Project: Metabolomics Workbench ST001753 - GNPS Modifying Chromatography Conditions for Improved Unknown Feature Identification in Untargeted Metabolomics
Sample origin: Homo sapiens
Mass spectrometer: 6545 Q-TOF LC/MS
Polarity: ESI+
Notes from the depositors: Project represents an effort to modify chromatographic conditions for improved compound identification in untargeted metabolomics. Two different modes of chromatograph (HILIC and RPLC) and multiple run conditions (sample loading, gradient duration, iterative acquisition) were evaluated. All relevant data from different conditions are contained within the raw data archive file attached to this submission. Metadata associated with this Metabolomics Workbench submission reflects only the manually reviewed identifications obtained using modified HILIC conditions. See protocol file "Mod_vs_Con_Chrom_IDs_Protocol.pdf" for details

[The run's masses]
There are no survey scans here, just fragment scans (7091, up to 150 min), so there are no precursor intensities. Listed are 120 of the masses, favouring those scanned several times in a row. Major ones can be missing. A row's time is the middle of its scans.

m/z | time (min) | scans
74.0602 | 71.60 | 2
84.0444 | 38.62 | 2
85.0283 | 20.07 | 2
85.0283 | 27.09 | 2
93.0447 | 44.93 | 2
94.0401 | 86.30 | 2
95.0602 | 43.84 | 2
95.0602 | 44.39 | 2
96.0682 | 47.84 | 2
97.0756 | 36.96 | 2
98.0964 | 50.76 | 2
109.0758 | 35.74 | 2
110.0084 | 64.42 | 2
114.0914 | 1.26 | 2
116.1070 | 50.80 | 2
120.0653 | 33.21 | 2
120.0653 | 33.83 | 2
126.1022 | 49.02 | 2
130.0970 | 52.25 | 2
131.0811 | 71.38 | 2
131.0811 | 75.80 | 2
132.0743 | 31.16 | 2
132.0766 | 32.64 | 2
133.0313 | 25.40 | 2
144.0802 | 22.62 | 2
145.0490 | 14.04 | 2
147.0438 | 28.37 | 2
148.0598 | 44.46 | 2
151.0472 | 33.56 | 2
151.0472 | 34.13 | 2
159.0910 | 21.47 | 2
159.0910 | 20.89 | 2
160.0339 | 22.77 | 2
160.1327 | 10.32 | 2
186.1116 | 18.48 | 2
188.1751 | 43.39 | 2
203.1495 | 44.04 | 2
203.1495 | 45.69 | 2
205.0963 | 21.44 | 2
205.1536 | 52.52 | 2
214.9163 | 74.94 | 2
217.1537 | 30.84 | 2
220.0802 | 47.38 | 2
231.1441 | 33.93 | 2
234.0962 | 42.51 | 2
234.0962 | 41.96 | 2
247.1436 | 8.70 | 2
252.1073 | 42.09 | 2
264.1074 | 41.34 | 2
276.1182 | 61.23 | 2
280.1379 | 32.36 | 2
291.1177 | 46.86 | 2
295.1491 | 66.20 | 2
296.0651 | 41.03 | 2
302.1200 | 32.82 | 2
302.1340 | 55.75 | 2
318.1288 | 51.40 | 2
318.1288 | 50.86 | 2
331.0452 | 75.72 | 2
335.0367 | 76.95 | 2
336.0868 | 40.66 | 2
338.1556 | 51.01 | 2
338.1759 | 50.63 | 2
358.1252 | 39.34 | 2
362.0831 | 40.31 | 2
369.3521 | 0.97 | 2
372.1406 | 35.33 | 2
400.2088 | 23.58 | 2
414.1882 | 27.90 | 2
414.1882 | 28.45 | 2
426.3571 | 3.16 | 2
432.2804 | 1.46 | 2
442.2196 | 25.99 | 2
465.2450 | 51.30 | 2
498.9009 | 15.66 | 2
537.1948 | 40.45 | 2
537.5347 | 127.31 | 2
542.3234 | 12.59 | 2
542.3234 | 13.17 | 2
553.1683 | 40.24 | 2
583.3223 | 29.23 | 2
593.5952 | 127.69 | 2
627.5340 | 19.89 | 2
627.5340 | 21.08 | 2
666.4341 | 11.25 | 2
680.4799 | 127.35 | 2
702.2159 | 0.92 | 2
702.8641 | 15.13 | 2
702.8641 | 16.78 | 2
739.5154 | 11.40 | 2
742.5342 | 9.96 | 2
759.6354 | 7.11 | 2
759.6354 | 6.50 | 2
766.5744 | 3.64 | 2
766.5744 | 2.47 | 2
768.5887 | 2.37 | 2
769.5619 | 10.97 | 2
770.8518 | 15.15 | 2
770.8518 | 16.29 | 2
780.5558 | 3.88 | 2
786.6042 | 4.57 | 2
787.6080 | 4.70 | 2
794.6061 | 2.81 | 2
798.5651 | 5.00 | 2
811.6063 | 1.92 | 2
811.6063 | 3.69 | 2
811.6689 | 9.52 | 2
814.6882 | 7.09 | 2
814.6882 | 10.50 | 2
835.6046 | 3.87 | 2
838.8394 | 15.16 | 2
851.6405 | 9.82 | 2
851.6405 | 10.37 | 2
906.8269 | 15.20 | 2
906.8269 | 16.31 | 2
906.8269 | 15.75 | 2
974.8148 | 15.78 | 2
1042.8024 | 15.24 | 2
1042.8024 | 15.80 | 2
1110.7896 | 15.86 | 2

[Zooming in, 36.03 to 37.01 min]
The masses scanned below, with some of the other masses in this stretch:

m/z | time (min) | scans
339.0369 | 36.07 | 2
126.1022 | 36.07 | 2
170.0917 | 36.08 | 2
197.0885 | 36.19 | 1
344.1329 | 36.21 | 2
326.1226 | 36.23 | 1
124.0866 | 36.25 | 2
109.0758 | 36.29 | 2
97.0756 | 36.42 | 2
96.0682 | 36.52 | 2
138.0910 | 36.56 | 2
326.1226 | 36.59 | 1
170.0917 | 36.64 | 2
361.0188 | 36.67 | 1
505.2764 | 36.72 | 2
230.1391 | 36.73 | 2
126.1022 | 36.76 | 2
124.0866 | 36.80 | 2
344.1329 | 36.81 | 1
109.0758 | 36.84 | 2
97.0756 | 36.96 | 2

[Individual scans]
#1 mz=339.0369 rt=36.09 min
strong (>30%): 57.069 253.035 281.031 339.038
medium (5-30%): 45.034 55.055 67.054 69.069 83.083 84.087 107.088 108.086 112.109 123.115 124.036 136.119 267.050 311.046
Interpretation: Small ions: 69.069 C5H9+, 57.069 C4H9+, 55.055 C4H7+, 45.034 C2H5O+.

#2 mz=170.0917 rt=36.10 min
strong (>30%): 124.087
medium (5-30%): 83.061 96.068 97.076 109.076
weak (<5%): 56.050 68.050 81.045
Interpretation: [M+H]+ of C7H11N3O2: 1-Methyl-L-histidine, Cn1cnc(CC(N)C(=O)O)c1, or an isomer much like it. Class: Carboxylic acids and derivatives.
Chance of each structure for C7H11N3O2 [M+H]+:
  1-Methyl-L-histidine, Cn1cnc(CC(N)C(=O)O)c1, p=0.44
  none of these, p=0.56

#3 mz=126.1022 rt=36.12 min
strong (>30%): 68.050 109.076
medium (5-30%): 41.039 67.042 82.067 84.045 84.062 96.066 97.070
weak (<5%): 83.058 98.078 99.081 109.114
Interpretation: Mass differences fit NH3 to 109.076. Best ion formula, uncertain: C6H12N3+. The call may need more than this one scan.

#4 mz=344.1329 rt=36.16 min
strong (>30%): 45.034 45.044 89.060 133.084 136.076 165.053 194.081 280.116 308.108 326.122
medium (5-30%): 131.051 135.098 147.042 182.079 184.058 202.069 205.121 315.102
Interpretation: Mass differences fit H2O to 326.122, CH2O2 + H2O to 280.116, C6H10O5 to 182.079. Tentatively N-Fructosyl tyrosine, O=C(O)C(Cc1ccc(O)cc1)NCC1(O)OC(CO)C(O)C1O or a related isomer (C15H21NO8, [M+H]+). Class: Carboxylic acids and derivatives.
Chance of each structure for C15H21NO8 [M+H]+:
  N-Fructosyl tyrosine, O=C(O)C(Cc1ccc(O)cc1)NCC1(O)OC(CO)C(O)C1O, p=0.07
  N-(1-deoxy-fructopyranos-1-yl)-tyrosine betaine, O=C(O)C(Cc1ccc(O)cc1)NCC1(O)OCC(O)C(O)C1O, p=0.04
  none of these, p=0.89

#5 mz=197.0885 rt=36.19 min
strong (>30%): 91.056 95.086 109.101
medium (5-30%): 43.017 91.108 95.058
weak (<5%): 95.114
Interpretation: Small ions: 43.017 C2H3O+.

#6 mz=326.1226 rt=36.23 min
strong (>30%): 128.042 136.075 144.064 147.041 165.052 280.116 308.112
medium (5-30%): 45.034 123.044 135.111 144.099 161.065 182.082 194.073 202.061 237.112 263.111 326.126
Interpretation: Appears at about the same time as scan 4, and together they fit one molecule, C15H21NO8, as [M+H]+ there and [M+H-H2O]+ here. So this ion is probably C15H20NO7+.

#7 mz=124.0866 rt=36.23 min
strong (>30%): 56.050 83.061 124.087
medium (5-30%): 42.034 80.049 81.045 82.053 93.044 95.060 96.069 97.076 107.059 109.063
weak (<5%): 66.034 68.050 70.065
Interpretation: Assigned ions: 97.076 C5H9N2+, 83.061 C4H7N2+, 56.050 C3H6N+, 42.034 C2H4N+. The ion is C6H10N3+.

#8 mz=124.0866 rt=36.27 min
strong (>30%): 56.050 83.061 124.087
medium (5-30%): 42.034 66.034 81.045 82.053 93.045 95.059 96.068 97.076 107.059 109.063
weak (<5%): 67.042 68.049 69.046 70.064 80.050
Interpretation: The ion is C6H10N3+.

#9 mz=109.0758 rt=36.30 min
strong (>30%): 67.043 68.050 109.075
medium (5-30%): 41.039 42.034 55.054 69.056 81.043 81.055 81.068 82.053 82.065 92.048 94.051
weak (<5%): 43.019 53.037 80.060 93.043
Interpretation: The ion is C6H9N2+.

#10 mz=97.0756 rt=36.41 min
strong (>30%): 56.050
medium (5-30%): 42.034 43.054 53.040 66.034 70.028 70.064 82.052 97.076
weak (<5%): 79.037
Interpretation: The ion is C5H9N2+. Class: Azoles.

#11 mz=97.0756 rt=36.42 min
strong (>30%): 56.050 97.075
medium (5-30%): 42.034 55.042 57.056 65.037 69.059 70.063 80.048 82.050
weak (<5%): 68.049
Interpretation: Peaks explained: 80.048 C5H6N+, 56.050 C3H6N+, 42.034 C2H4N+. The ion is C5H9N2+. Class: Azoles.

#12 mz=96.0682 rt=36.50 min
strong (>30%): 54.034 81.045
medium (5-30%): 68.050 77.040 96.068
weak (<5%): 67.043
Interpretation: Small ions: 81.045 C4H5N2+, 68.050 C4H6N+, 54.034 C3H4N+.

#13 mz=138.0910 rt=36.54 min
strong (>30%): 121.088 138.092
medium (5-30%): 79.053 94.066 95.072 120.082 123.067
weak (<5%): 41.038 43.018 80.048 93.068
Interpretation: Likely formula C8H11NO ([M+H]+, ion C8H12NO+).
Chance of each structure:
  2,4,6-Trimethylpyridine 1-oxide, Cc1cc(C)[n+]([O-])c(C)c1 as [M+H]+, p=0.25
  1-hydroxy-2,4,5-trimethylpyridin-1-ium, Cc1cc(C)[n+](O)cc1C as [M]+, p=0.13
  1-hydroxy-2,3,6-trimethylpyridin-1-ium, Cc1ccc(C)[n+](O)c1C as [M]+, p=0.09
  1-hydroxy-2,3,4-trimethylpyridin-1-ium, Cc1cc[n+](O)c(C)c1C as [M]+, p=0.07
  2,3,5-trimethyl-1-oxidopyridin-1-ium, Cc1cc(C)c(C)[n+]([O-])c1 as [M+H]+, p=0.04
  none of these, p=0.42

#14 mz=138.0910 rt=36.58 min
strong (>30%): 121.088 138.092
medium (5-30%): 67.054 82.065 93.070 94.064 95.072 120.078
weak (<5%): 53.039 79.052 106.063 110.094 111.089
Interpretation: Likely formula C8H11NO ([M+H]+, ion C8H12NO+).

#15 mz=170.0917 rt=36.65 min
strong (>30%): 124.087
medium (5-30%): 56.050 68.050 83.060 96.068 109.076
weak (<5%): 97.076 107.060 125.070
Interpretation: Mass differences fit CH2O2 to 124.087. [M+H]+ of C7H11N3O2; best candidate, uncertain: 1-Methyl-L-histidine, Cn1cnc(CC(N)C(=O)O)c1. Class: Carboxylic acids and derivatives.
Chance of each structure for C7H11N3O2 [M+H]+:
  1-Methyl-L-histidine, Cn1cnc(CC(N)C(=O)O)c1, p=0.52
  none of these, p=0.48

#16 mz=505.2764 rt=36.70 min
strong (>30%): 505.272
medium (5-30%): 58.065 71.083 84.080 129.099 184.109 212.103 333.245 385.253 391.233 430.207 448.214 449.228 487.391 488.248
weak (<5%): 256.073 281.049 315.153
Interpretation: Mass differences fit NH3 to 488.248. Small ions: 84.080 C5H10N+, 58.065 C3H8N+. Often a marker: 84.080 (lysine or pipecolate immonium); isomers are possible.

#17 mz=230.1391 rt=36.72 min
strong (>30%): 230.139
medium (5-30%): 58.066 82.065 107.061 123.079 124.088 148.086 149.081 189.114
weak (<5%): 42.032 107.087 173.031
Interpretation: Fragment formulas: 124.088 C6H10N3+, 82.065 C5H8N+. The ion is C12H16N5+. Class: Diazines.

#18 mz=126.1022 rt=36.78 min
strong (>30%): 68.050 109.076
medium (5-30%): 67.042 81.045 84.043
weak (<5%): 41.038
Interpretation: Likely formula C6H11N3 ([M+H]+, ion C6H12N3+). Class: Organonitrogen compounds.

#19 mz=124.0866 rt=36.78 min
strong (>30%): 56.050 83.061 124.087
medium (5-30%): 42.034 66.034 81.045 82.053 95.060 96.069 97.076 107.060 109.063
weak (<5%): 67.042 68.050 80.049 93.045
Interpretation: Fragments: 97.076 C5H9N2+, 95.060 C5H7N2+, 83.061 C4H7N2+, 81.045 C4H5N2+, 56.050 C3H6N+, 42.034 C2H4N+. The ion is C6H10N3+.

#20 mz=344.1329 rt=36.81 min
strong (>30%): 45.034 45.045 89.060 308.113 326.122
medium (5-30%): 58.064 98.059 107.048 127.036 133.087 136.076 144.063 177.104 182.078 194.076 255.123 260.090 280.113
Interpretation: Mass differences fit H2O to 326.122, 2 H2O to 308.113. Tentatively N-Fructosyl tyrosine, O=C(O)C(Cc1ccc(O)cc1)NCC1(O)OC(CO)C(O)C1O or a related isomer (C15H21NO8, [M+H]+). Class: Carboxylic acids and derivatives.
Chance of each structure for C15H21NO8 [M+H]+:
  N-Fructosyl tyrosine, O=C(O)C(Cc1ccc(O)cc1)NCC1(O)OC(CO)C(O)C1O, p=0.07
  N-(1-deoxy-fructopyranos-1-yl)-tyrosine betaine, O=C(O)C(Cc1ccc(O)cc1)NCC1(O)OCC(O)C(O)C1O, p=0.07
  none of these, p=0.86

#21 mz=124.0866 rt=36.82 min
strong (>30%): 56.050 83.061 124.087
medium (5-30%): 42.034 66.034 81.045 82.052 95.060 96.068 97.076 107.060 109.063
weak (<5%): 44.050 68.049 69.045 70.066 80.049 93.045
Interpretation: The ion is C6H10N3+.

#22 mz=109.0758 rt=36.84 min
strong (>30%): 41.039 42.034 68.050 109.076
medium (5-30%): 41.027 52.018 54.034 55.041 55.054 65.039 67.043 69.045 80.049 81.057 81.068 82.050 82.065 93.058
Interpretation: Assigned ions: 68.050 C4H6N+, 54.034 C3H4N+, 42.034 C2H4N+, 41.039 C3H5+. The ion is C6H9N2+.

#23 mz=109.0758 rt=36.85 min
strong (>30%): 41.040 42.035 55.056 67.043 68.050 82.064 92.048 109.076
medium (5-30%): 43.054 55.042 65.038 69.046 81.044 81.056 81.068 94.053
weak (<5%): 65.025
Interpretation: The ion is C6H9N2+.

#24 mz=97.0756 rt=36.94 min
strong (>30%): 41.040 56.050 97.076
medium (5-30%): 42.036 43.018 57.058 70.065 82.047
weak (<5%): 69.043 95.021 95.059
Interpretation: The ion is C5H9N2+.

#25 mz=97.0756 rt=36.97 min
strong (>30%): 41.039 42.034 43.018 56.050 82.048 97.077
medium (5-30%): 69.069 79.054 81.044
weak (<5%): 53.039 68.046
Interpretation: The ion is C5H9N2+.

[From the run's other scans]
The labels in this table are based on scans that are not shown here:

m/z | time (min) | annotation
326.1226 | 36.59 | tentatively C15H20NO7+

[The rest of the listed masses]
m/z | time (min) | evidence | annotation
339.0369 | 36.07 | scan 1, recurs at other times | not assigned (perhaps background, or a peak's tail)
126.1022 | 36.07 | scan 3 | tentatively C6H12N3+
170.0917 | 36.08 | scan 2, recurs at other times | 1-Methyl-L-histidine or an isomer, C7H11N3O2 [M+H]+ (perhaps background, or a peak's tail)
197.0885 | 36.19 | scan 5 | not assigned
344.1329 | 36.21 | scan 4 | tentatively N-Fructosyl tyrosine or an isomer, C15H21NO8 [M+H]+
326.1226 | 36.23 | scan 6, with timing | probably [M+H-H2O]+ of the molecule that gives 344.1329 (tentatively N-Fructosyl tyrosine or an isomer)
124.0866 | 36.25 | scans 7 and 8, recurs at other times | C6H10N3+ (perhaps background, or a peak's tail)
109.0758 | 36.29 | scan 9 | C6H9N2+
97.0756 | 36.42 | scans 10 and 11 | C5H9N2+
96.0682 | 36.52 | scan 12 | not assigned
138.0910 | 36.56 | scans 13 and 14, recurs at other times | probably C8H11NO [M+H]+ (perhaps background, or a peak's tail)
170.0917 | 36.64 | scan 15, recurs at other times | tentatively 1-Methyl-L-histidine, C7H11N3O2 [M+H]+ (perhaps background, or a peak's tail)
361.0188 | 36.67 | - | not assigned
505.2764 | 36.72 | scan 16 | not assigned
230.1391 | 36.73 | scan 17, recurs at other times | C12H16N5+ (perhaps background, or a peak's tail)
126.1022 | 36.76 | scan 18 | probably C6H11N3 [M+H]+
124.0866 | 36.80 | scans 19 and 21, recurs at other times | C6H10N3+ (perhaps background, or a peak's tail)
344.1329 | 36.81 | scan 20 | tentatively N-Fructosyl tyrosine or an isomer, C15H21NO8 [M+H]+
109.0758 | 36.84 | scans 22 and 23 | C6H9N2+
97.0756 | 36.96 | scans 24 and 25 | C5H9N2+

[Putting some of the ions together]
- At 36.21 min, 2 masses probably come from one molecule, tentatively N-Fructosyl tyrosine or an isomer (C15H21NO8): 344.1329 [M+H]+ and 326.1226 [M+H-H2O]+.